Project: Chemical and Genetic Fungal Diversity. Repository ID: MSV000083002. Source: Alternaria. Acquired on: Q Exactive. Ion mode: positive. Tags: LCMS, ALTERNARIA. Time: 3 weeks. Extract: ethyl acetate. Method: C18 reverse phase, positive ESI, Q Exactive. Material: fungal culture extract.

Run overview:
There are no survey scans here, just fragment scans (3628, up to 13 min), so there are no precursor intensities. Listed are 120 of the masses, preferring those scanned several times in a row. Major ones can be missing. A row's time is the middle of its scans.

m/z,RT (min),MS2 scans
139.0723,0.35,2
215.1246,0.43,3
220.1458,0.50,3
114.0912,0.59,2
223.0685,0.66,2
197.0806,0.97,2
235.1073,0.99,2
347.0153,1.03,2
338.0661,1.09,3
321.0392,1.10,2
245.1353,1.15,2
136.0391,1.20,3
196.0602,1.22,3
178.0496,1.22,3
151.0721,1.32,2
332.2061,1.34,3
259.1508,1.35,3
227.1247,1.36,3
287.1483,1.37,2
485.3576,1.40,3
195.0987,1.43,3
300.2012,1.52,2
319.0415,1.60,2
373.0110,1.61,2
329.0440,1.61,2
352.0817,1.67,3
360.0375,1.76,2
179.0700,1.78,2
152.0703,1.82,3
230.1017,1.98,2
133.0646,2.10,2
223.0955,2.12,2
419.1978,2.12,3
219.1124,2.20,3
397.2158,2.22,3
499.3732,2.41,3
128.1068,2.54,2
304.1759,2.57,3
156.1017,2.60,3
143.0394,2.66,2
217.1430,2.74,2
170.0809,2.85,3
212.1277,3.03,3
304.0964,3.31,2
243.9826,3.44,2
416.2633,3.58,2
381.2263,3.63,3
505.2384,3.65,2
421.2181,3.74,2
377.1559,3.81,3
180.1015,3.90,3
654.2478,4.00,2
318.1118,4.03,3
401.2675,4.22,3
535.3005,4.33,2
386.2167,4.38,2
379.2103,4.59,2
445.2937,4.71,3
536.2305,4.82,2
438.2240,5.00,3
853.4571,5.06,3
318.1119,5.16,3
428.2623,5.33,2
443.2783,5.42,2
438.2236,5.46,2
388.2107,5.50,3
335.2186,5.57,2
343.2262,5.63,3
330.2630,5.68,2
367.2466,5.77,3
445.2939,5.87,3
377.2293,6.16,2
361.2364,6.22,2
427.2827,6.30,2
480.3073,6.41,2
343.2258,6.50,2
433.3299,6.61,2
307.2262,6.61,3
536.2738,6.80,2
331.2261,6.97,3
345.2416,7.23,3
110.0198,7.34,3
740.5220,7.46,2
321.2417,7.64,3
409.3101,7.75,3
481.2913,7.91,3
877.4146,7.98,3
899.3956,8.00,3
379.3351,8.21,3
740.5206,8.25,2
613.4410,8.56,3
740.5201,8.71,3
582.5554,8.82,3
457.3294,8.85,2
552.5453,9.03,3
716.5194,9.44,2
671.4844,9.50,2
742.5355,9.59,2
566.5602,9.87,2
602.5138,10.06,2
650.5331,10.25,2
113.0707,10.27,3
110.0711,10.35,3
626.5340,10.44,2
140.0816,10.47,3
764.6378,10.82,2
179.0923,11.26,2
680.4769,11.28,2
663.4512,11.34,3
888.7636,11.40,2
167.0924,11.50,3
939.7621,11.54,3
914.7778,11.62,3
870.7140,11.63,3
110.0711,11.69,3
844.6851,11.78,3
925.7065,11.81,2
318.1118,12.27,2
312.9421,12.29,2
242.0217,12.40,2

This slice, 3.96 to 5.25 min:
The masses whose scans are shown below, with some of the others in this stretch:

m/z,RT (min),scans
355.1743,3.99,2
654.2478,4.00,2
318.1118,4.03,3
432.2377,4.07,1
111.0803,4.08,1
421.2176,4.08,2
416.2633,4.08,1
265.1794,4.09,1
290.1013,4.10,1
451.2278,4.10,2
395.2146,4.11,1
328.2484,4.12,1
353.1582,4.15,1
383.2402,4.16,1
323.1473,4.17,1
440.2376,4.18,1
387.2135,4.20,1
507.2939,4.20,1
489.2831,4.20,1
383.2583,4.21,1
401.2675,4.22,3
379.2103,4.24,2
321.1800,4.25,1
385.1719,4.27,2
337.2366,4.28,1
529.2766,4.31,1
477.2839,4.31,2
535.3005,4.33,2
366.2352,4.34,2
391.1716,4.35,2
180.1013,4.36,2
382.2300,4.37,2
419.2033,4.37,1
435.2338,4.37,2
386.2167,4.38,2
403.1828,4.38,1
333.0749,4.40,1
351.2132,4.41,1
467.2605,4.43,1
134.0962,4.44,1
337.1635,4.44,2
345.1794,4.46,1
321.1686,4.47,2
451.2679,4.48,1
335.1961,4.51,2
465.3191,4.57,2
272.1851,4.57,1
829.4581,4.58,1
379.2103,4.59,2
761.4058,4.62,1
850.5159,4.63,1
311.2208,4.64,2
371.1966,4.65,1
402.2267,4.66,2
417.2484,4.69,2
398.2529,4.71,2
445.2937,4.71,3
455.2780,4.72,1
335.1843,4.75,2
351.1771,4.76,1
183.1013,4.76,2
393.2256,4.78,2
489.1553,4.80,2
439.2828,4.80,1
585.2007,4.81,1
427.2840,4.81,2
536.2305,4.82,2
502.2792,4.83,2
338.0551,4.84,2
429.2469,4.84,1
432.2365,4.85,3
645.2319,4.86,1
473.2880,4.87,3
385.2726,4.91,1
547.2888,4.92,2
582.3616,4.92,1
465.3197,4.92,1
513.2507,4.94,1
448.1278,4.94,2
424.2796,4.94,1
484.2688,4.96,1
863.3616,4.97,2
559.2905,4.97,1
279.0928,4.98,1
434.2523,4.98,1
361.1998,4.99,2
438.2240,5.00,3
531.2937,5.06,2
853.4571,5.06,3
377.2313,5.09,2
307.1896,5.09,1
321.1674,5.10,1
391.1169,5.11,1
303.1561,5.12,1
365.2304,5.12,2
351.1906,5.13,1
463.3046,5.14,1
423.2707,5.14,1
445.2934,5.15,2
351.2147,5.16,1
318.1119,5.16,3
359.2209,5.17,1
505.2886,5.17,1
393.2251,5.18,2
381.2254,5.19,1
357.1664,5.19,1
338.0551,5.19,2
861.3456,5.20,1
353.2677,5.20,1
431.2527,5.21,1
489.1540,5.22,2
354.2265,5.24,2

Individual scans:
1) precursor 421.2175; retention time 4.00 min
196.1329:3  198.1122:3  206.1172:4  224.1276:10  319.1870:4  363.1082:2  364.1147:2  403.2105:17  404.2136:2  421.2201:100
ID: Ion formula probably C21H34NaO7+. This scan alone may not settle the call.

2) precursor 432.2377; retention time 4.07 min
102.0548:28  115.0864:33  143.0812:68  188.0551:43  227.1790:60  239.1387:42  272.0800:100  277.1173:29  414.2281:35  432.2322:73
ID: Ion formula probably C24H34NO6+. This scan alone may not settle the call.
Annotated peaks:
  432.2322 precursor
  227.1790 C17H23+
  188.0551 C7H10NO5+
  102.0548 C4H8NO2+

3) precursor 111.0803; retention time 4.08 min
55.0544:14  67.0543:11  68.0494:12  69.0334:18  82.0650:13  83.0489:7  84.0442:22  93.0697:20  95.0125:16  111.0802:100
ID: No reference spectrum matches. No formula scored well. Neutral losses: H2O to 93.0697, C2H4 to 83.0489, C3H6 to 69.0334. Fragments with one fitting formula: 93.0697 C7H9+, 83.0489 C5H7O+, 82.0650 C5H8N+, 69.0334 C4H5O+, 68.0494 C4H6N+, 67.0543 C5H7+, 55.0544 C4H7+.

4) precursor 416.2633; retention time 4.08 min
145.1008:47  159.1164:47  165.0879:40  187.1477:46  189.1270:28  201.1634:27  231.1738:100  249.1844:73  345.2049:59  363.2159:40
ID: Ion C21H38NO7+, likely [M+NH4]+ of C21H34O7; structure open.
Annotated peaks:
  363.2159 C21H31O5+ (2 H2O + NH3 lost)
  345.2049 C21H29O4+
  249.1844 C16H25O2+
  201.1634 C15H21+
  189.1270 C13H17O+
  187.1477 C14H19+
  159.1164 C12H15+
  145.1008 C11H13+

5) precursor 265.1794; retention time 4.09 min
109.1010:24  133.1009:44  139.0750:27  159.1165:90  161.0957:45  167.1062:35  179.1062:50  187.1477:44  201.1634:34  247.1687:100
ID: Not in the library, but it fragments like 9a-hydroxy-3,4a,5-trimethyl-5,6,7,8,8a,9-hexahydro-4H-benzo[f][1]benzofuran-2-one (CC1=C2CC3(C)C(C)CCCC3CC2(O)OC1=O) offset by +14.0157 = +CH2. That gives C16H24O3 ([M+H]+). The link is tentative.
Annotated peaks:
  247.1687 C16H23O2+ (H2O lost)
  201.1634 C15H21+ (CH2O2 + H2O lost)
  187.1477 C14H19+ (C2H6O3 lost)
  179.1062 C11H15O2+ (C5H10O lost)
  161.0957 C11H13O+
  159.1165 C12H15+
  133.1009 C10H13+
  109.1010 C8H13+

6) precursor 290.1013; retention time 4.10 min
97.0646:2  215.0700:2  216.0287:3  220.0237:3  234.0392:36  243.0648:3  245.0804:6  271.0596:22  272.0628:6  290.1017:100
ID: Composition C15H16NO5+; not identified further. This scan alone may not settle the call.
Annotated peaks:
  290.1017 precursor
  245.0804 C14H13O4+ (CH3NO lost)
  243.0648 C14H11O4+ (CH5NO lost)
  234.0392 C11H8NO5+ (C4H8 lost)
  220.0237 C10H6NO5+ (C5H10 lost)
  216.0287 C11H6NO4+ (C4H10O lost)
  215.0700 C13H11O3+ (C2H5NO2 lost)
  97.0646 C6H9O+

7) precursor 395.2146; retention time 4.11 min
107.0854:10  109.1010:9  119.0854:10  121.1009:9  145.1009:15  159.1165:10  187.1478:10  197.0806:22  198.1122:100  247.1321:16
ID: The ion at 198.1122 would be the monomer if this is a proton-bound dimer. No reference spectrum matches. No formula scored well. Fragments with one fitting formula: 159.1165 C12H15+, 145.1009 C11H13+, 119.0854 C9H11+, 109.1010 C8H13+, 107.0854 C8H11+.

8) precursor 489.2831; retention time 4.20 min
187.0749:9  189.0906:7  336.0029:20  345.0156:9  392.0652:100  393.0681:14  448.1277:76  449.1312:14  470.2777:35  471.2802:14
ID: Composition C28H41O7+; not identified further. This scan alone may not settle the call. Some main peaks are unassigned, so the spectrum may be mixed.

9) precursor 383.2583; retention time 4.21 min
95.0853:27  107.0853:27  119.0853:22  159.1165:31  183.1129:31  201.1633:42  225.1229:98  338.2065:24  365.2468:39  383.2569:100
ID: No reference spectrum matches. No formula scored well. Neutral losses: H2O to 365.2468. Fragments with one fitting formula: 159.1165 C12H15+, 119.0853 C9H11+, 107.0853 C8H11+, 95.0853 C7H11+.

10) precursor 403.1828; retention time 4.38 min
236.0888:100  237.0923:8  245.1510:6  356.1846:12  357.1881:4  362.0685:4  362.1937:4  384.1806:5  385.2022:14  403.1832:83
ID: Composition C19H28N2NaO6+; not identified further. This ion alone may not settle the call.
Annotated peaks:
  403.1832 precursor
  245.1510 C14H22NaO2+
  236.0888 C10H15NNaO4+

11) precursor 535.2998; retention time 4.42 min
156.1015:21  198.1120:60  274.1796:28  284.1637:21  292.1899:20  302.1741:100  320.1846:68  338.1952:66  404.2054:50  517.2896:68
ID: Formula only (level 4): C28H42N2O8, [M+H]+.
Annotated peaks:
  517.2896 C28H41N2O7+ (H2O lost)
  404.2054 C22H30NO6+
  338.1952 C18H28NO5+
  320.1846 C18H26NO4+
  302.1741 C18H24NO3+
  292.1899 C17H26NO3+
  284.1637 C18H22NO2+
  274.1796 C17H24NO2+
  198.1120 C10H16NO3+
  156.1015 C8H14NO2+

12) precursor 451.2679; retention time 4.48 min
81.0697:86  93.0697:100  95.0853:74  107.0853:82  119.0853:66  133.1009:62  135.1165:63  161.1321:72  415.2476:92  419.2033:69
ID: Ion formula probably C25H39O7+.
Annotated peaks:
  415.2476 C25H35O5+ (2 H2O lost)
  161.1321 C12H17+
  135.1165 C10H15+
  133.1009 C10H13+
  119.0853 C9H11+
  107.0853 C8H11+
  95.0853 C7H11+
  93.0697 C7H9+
  81.0697 C6H9+

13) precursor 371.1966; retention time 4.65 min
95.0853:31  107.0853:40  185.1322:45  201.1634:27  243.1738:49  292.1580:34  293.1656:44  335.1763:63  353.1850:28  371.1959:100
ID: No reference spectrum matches. No formula scored well. Neutral losses: 2 H2O to 335.1763. Fragments with one fitting formula: 107.0853 C8H11+, 95.0853 C7H11+.

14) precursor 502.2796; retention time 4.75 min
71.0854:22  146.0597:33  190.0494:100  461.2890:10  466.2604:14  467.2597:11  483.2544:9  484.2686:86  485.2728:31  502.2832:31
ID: Ion C28H40NO7+, likely [M+H]+ of C28H39NO7; structure open.
Annotated peaks:
  502.2832 precursor
  484.2686 C28H38NO6+ (H2O lost)
  190.0494 C10H8NO3+
  146.0597 C9H8NO+
  71.0854 C5H11+

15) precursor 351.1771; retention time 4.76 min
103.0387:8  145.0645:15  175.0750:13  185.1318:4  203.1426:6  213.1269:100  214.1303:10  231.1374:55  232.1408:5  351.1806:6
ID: Composition C17H28NaO6+; not identified further. This ion alone may not settle the call.
Annotated peaks:
  351.1806 precursor
  231.1374 C15H19O2+
  213.1269 C15H17O+
  203.1426 C14H19O+
  185.1318 C14H17+
  175.0750 C11H11O2+
  145.0645 C10H9O+
  103.0387 C4H7O3+

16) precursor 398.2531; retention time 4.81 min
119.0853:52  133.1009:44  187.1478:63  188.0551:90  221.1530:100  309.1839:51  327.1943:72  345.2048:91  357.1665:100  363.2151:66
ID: Ion formula probably C21H36NO6+.
Annotated peaks:
  363.2151 C21H31O5+ (H2O + NH3 lost)
  345.2048 C21H29O4+ (2 H2O + NH3 lost)
  327.1943 C21H27O3+
  309.1839 C21H25O2+
  221.1530 C14H21O2+
  188.0551 C7H10NO5+
  187.1478 C14H19+
  133.1009 C10H13+
  119.0853 C9H11+

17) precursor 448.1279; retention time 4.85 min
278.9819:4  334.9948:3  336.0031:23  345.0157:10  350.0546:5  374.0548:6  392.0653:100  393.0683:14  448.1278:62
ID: Likely metal adduct ion.

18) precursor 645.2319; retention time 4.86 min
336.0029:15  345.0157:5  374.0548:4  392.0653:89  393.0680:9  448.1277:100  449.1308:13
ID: Ion formula probably C33H39O13+. The selected precursor is its M+2 isotope peak.

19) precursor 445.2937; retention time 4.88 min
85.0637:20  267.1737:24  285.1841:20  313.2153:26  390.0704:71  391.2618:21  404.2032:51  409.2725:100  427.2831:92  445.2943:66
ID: Ion C27H41O5+, likely [M+H]+ of C27H40O5; structure open.
Annotated peaks:
  445.2943 precursor
  427.2831 C27H39O4+ (H2O lost)
  409.2725 C27H37O3+ (2 H2O lost)
  391.2618 C27H35O2+ (3 H2O lost)
  313.2153 C21H29O2+
  285.1841 C19H25O2+
  267.1737 C19H23O+
  85.0637 C5H9O+

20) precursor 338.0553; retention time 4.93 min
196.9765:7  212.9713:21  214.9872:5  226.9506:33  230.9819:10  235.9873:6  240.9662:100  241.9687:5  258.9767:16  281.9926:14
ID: Likely inorganic or metal-containing ion.

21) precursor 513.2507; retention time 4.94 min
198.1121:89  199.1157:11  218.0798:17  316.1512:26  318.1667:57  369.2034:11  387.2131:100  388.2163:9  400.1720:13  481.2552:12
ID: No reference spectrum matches. No formula scored well.

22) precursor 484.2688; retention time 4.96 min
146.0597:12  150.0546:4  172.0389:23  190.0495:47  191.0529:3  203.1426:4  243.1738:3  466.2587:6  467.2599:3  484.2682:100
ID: Composition C28H38NO6+; not identified further.
Annotated peaks:
  484.2682 precursor
  466.2587 C28H36NO5+ (H2O lost)
  243.1738 C17H23O+
  203.1426 C14H19O+
  190.0495 C10H8NO3+
  172.0389 C10H6NO2+
  150.0546 C8H8NO2+
  146.0597 C9H8NO+

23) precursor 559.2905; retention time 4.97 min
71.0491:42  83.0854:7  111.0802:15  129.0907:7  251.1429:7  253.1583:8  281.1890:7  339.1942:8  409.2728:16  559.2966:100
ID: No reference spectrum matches. Candidate ion formulas, none certain: C32H39N4O5+, score 0.15. Fragments with one fitting formula: 129.0907 C7H13O2+, 111.0802 C7H11O+, 83.0854 C6H11+, 71.0491 C4H7O+.

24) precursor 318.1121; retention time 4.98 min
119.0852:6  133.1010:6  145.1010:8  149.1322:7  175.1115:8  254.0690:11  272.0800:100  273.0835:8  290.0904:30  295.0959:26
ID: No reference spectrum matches. No formula scored well. Fragments with one fitting formula: 133.1010 C10H13+, 119.0852 C9H11+.

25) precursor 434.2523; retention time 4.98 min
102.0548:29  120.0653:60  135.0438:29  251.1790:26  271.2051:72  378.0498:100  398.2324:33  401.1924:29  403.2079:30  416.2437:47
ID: Ion C24H36NO6+, likely [M+H]+ of C24H35NO6; structure open.
Annotated peaks:
  398.2324 C24H32NO4+ (2 H2O lost)
  271.2051 C19H27O+
  251.1790 C19H23+
  135.0438 C8H7O2+
  120.0653 C4H10NO3+
  102.0548 C4H8NO2+

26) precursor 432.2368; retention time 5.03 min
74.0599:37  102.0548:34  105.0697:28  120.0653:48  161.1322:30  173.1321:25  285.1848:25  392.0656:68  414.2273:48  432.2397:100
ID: Composition C24H34NO6+; not identified further.
Annotated peaks:
  432.2397 precursor
  414.2273 C24H32NO5+ (H2O lost)
  285.1848 C19H25O2+
  173.1321 C13H17+
  161.1322 C12H17+
  120.0653 C4H10NO3+
  105.0697 C8H9+
  102.0548 C4H8NO2+
  74.0599 C3H8NO+

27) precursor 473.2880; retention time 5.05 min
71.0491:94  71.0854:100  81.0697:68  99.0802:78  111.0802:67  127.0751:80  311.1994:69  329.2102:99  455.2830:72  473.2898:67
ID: Ion formula probably C28H41O6+.
Annotated peaks:
  473.2898 precursor
  329.2102 C21H29O3+
  311.1994 C21H27O2+
  127.0751 C7H11O2+
  111.0802 C7H11O+
  99.0802 C6H11O+
  81.0697 C6H9+
  71.0854 C5H11+
  71.0491 C4H7O+

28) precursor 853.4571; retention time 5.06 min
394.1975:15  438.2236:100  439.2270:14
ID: Ion formula probably C48H66N2NaO10+. This ion alone may not settle the call.
Annotated peaks:
  438.2236 C24H33NNaO5+
  394.1975 C22H29NNaO4+

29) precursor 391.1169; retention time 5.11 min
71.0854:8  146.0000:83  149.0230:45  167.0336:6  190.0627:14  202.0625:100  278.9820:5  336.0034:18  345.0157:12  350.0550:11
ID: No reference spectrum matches. Candidate ion formulas, none certain: C23H19O6+, score 0.82; C21H21F2O3S+, score 0.08. Assuming C23H19O6+: peaks explained: 167.0336 C8H7O4+, 149.0230 C8H5O3+.

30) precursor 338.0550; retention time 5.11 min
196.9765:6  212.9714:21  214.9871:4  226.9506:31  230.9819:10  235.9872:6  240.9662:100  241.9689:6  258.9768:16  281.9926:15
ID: Likely inorganic or metal-containing ion.

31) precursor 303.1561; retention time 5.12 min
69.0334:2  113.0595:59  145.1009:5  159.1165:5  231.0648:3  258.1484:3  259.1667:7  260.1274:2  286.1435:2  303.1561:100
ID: [M+Na]+ of C16H24O4, probably CC1CCCC=CC2CC(O)CC2C(O)C=CC(=O)O1.
Candidates for C16H24O4 [M+Na]+, with the chance of each:
  0.70 CC1CCCC=CC2CC(O)CC2C(O)C=CC(=O)O1
  0.07 CC1CCC2C(C)C(=O)OC34CC23C1CCC(C)(O)O4
  0.23 something else
Annotated peaks:
  303.1561 precursor
  259.1667 C15H24NaO2+ (CO2 lost)
  159.1165 C12H15+
  145.1009 C11H13+
  113.0595 C6H9O2+
  69.0334 C4H5O+

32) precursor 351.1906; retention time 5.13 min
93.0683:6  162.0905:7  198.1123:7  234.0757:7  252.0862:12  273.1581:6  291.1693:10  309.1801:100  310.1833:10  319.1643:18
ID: Ion formula probably C18H27N2O5+. This ion alone may not settle the call.
Annotated peaks:
  319.1643 C17H23N2O4+ (CH4O lost)
  309.1801 C16H25N2O4+ (C2H2O lost)
  291.1693 C16H23N2O3+ (C2H4O2 lost)
  252.0862 C12H14NO5+ (C6H13N lost)
  234.0757 C12H12NO4+
  198.1123 C10H16NO3+
  162.0905 C10H12NO+

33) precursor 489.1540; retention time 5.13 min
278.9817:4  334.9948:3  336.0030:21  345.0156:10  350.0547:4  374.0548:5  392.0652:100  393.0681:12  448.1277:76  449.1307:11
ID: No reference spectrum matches. No formula scored well.

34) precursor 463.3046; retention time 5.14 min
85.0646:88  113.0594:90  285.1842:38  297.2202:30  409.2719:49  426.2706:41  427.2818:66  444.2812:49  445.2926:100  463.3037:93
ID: Ion C27H43O6+, likely [M+H]+ of C27H42O6; structure open. Likely class: Steroids and steroid derivatives.
Annotated peaks:
  463.3037 precursor
  445.2926 C27H41O5+ (H2O lost)
  409.2719 C27H37O3+ (3 H2O lost)
  297.2202 C21H29O+
  285.1842 C19H25O2+
  113.0594 C6H9O2+
  85.0646 C5H9O+

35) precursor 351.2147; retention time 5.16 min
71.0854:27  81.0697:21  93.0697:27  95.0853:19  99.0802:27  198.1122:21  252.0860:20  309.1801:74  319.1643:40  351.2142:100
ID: Ion formula probably C20H31O5+. This scan alone may not settle the call.
Annotated peaks:
  351.2142 precursor
  99.0802 C6H11O+
  95.0853 C7H11+
  93.0697 C7H9+
  81.0697 C6H9+
  71.0854 C5H11+

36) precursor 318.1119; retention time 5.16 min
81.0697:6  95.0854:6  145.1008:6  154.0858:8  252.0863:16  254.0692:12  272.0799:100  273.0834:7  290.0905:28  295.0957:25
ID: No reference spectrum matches. No formula scored well. Fragments with one fitting formula: 154.0858 C8H12NO2+, 95.0854 C7H11+, 81.0697 C6H9+.

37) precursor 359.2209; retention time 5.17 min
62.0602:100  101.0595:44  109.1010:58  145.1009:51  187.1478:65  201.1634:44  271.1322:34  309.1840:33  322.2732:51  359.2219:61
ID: Ion formula probably C22H31O4+.
Annotated peaks:
  359.2219 precursor
  309.1840 C21H25O2+
  271.1322 C17H19O3+ (C5H12O lost)
  201.1634 C15H21+
  187.1478 C14H19+
  145.1009 C11H13+
  109.1010 C8H13+
  101.0595 C5H9O2+

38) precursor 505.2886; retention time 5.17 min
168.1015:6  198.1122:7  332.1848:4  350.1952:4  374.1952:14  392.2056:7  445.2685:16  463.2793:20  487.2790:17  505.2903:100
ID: Ion C27H41N2O7+, likely [M+H]+ of C27H40N2O7; structure open.
Annotated peaks:
  505.2903 precursor
  487.2790 C27H39N2O6+ (H2O lost)
  463.2793 C25H39N2O6+ (C2H2O lost)
  445.2685 C25H37N2O5+ (C2H4O2 lost)
  392.2056 C21H30NO6+
  374.1952 C21H28NO5+
  350.1952 C19H28NO5+
  332.1848 C19H26NO4+
  198.1122 C10H16NO3+
  168.1015 C9H14NO2+

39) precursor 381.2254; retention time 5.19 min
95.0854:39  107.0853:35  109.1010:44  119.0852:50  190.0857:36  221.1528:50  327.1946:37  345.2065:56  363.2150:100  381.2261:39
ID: Ion C21H33O6+, likely [M+H]+ of C21H32O6; structure open.
Annotated peaks:
  381.2261 precursor
  363.2150 C21H31O5+ (H2O lost)
  327.1946 C21H27O3+ (3 H2O lost)
  221.1528 C14H21O2+
  119.0852 C9H11+
  109.1010 C8H13+
  107.0853 C8H11+
  95.0854 C7H11+

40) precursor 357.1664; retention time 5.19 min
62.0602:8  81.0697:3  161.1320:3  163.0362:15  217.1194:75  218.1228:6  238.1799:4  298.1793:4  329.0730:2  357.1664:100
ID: Ion C19H26NaO5+, likely [M+Na]+ of C19H26O5; structure open.
Annotated peaks:
  357.1664 precursor
  217.1194 C12H18NaO2+
  163.0362 C7H8NaO3+

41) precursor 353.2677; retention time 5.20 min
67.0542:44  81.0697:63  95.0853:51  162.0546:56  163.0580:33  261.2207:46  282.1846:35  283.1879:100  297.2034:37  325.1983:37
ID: Composition C21H37O4+; not identified further.
Annotated peaks:
  261.2207 C18H29O+ (C3H8O3 lost)
  95.0853 C7H11+
  81.0697 C6H9+
  67.0542 C5H7+

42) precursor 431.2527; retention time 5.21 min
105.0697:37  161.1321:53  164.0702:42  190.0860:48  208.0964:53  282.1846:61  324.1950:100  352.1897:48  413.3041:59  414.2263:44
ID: Ion C24H35N2O5+, likely [M+NH4]+ of C24H31NO5; structure open.
Annotated peaks:
  414.2263 C24H32NO5+ (NH3 lost)
  352.1897 C22H26NO3+
  324.1950 C21H26NO2+
  282.1846 C19H24NO+
  208.0964 C11H14NO3+
  190.0860 C11H12NO2+
  164.0702 C9H10NO2+
  161.1321 C12H17+
  105.0697 C8H9+

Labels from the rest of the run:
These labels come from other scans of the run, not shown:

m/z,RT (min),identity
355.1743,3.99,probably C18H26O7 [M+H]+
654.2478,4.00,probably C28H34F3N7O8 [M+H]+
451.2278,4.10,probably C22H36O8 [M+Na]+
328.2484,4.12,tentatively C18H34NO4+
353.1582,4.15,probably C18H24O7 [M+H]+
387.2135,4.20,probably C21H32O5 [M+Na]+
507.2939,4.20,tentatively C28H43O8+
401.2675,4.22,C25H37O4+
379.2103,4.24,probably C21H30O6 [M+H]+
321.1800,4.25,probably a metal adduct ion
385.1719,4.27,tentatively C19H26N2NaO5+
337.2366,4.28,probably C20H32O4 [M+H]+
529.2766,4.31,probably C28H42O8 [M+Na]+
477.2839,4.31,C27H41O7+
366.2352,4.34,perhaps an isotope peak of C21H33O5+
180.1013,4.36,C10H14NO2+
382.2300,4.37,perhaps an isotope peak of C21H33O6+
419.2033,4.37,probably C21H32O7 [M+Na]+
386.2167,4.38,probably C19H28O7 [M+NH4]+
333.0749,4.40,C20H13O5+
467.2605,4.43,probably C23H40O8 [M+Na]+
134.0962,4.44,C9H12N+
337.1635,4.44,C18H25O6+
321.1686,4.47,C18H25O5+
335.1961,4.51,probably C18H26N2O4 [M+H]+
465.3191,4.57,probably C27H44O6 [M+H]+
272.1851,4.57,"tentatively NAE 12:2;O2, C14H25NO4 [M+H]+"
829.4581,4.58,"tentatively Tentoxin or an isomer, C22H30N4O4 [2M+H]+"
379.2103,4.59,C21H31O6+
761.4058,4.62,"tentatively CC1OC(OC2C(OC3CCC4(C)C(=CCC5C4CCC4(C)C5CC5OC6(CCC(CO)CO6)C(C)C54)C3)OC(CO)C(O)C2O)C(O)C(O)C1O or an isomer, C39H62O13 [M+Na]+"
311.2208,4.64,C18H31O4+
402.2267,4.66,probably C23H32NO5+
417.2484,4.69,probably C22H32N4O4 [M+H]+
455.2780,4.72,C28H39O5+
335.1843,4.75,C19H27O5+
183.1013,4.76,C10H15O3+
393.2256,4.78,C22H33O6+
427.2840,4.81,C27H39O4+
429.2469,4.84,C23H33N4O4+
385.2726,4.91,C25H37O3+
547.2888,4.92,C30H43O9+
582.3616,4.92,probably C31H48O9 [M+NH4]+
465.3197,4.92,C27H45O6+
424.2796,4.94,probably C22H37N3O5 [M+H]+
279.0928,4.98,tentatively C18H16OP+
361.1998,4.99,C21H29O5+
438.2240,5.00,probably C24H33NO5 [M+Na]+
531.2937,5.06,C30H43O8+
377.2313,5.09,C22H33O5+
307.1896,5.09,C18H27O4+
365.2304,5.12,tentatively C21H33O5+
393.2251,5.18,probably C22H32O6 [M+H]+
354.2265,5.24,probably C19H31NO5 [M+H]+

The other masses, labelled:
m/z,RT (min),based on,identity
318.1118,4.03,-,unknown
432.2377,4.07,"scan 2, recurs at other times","tentatively C24H34NO6+ (perhaps background, or a peak's tail)"
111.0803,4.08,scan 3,unknown
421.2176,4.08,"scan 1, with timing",probably [M+Na]+ of the molecule that gives 416.2633 (C21H34O7)
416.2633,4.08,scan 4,probably C21H34O7 [M+NH4]+
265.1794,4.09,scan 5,probably C16H24O3 [M+H]+
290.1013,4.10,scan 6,probably C15H16NO5+
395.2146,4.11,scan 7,unknown
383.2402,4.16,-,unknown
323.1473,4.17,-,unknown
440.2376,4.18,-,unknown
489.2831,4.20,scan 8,probably C28H41O7+ (the spectrum may be mixed)
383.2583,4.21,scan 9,unknown
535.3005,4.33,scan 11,probably C28H42N2O8 [M+H]+
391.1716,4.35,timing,probably [M+Na]+ of the molecule that gives 386.2167 (C19H28O7)
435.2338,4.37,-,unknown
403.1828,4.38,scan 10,probably C19H28N2NaO6+
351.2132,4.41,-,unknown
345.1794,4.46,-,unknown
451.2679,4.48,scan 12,tentatively C25H39O7+
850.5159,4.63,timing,probably [2M+NH4]+ of the molecule that gives 417.2484 (C22H32N4O4)
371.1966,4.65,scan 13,unknown
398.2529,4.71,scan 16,tentatively C21H36NO6+
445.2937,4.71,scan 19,probably C27H40O5 [M+H]+
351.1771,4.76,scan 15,probably C17H28NaO6+
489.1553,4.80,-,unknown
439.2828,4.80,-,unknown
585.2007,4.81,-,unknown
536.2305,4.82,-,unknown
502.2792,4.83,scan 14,probably C28H39NO7 [M+H]+
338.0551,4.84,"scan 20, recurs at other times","probably an inorganic or metal-containing ion (perhaps background, or a peak's tail)"
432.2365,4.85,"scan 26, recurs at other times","C24H34NO6+ (perhaps background, or a peak's tail)"
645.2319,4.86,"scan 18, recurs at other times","perhaps an isotope peak of C33H39O13+ (perhaps background, or a peak's tail)"
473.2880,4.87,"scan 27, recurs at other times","tentatively C28H41O6+ (perhaps background, or a peak's tail)"
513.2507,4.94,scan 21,unknown
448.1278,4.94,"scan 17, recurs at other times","probably a metal adduct ion (perhaps background, or a peak's tail)"
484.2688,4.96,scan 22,C28H38NO6+
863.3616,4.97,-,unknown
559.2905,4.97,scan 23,unknown
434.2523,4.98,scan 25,probably C24H35NO6 [M+H]+
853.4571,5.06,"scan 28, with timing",probably [2M+Na]+ of the molecule that gives 438.2240 (C24H33NO5)
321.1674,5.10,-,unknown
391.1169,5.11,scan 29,unknown
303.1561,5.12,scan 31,"likely CC1CCCC=CC2CC(O)CC2C(O)C=CC(=O)O1, C16H24O4 [M+Na]+"
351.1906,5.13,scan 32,tentatively C18H27N2O5+
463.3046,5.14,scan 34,probably C27H42O6 [M+H]+
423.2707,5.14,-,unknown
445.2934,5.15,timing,probably [M+H-H2O]+ of the molecule that gives 463.3046 (C27H42O6)
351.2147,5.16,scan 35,tentatively C20H31O5+
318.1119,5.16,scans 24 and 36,unknown
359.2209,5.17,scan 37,tentatively C22H31O4+
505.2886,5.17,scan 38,probably C27H40N2O7 [M+H]+
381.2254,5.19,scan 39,probably C21H32O6 [M+H]+
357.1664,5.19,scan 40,probably C19H26O5 [M+Na]+
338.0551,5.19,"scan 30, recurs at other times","probably an inorganic or metal-containing ion (perhaps background, or a peak's tail)"
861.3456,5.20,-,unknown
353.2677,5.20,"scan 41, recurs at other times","C21H37O4+ (perhaps background, or a peak's tail)"
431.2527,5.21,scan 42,probably C24H31NO5 [M+NH4]+
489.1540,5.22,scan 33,unknown

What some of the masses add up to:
- At 4.08 min, 2 masses probably come from one molecule, C21H34O7: 416.2633 [M+NH4]+ and 421.2176 [M+Na]+.
- At 4.38 min, 2 masses probably come from one molecule, C19H28O7: 386.2167 [M+NH4]+ and 391.1716 [M+Na]+.
- At 4.69 min, 2 masses probably come from one molecule, C22H32N4O4: 417.2484 [M+H]+ and 850.5159 [2M+NH4]+.
- At 5.00 min, 2 masses probably come from one molecule, C24H33NO5: 438.2240 [M+Na]+ and 853.4571 [2M+Na]+.
- At 5.14 min, 2 masses probably come from one molecule, C27H42O6: 463.3046 [M+H]+ and 445.2934 [M+H-H2O]+.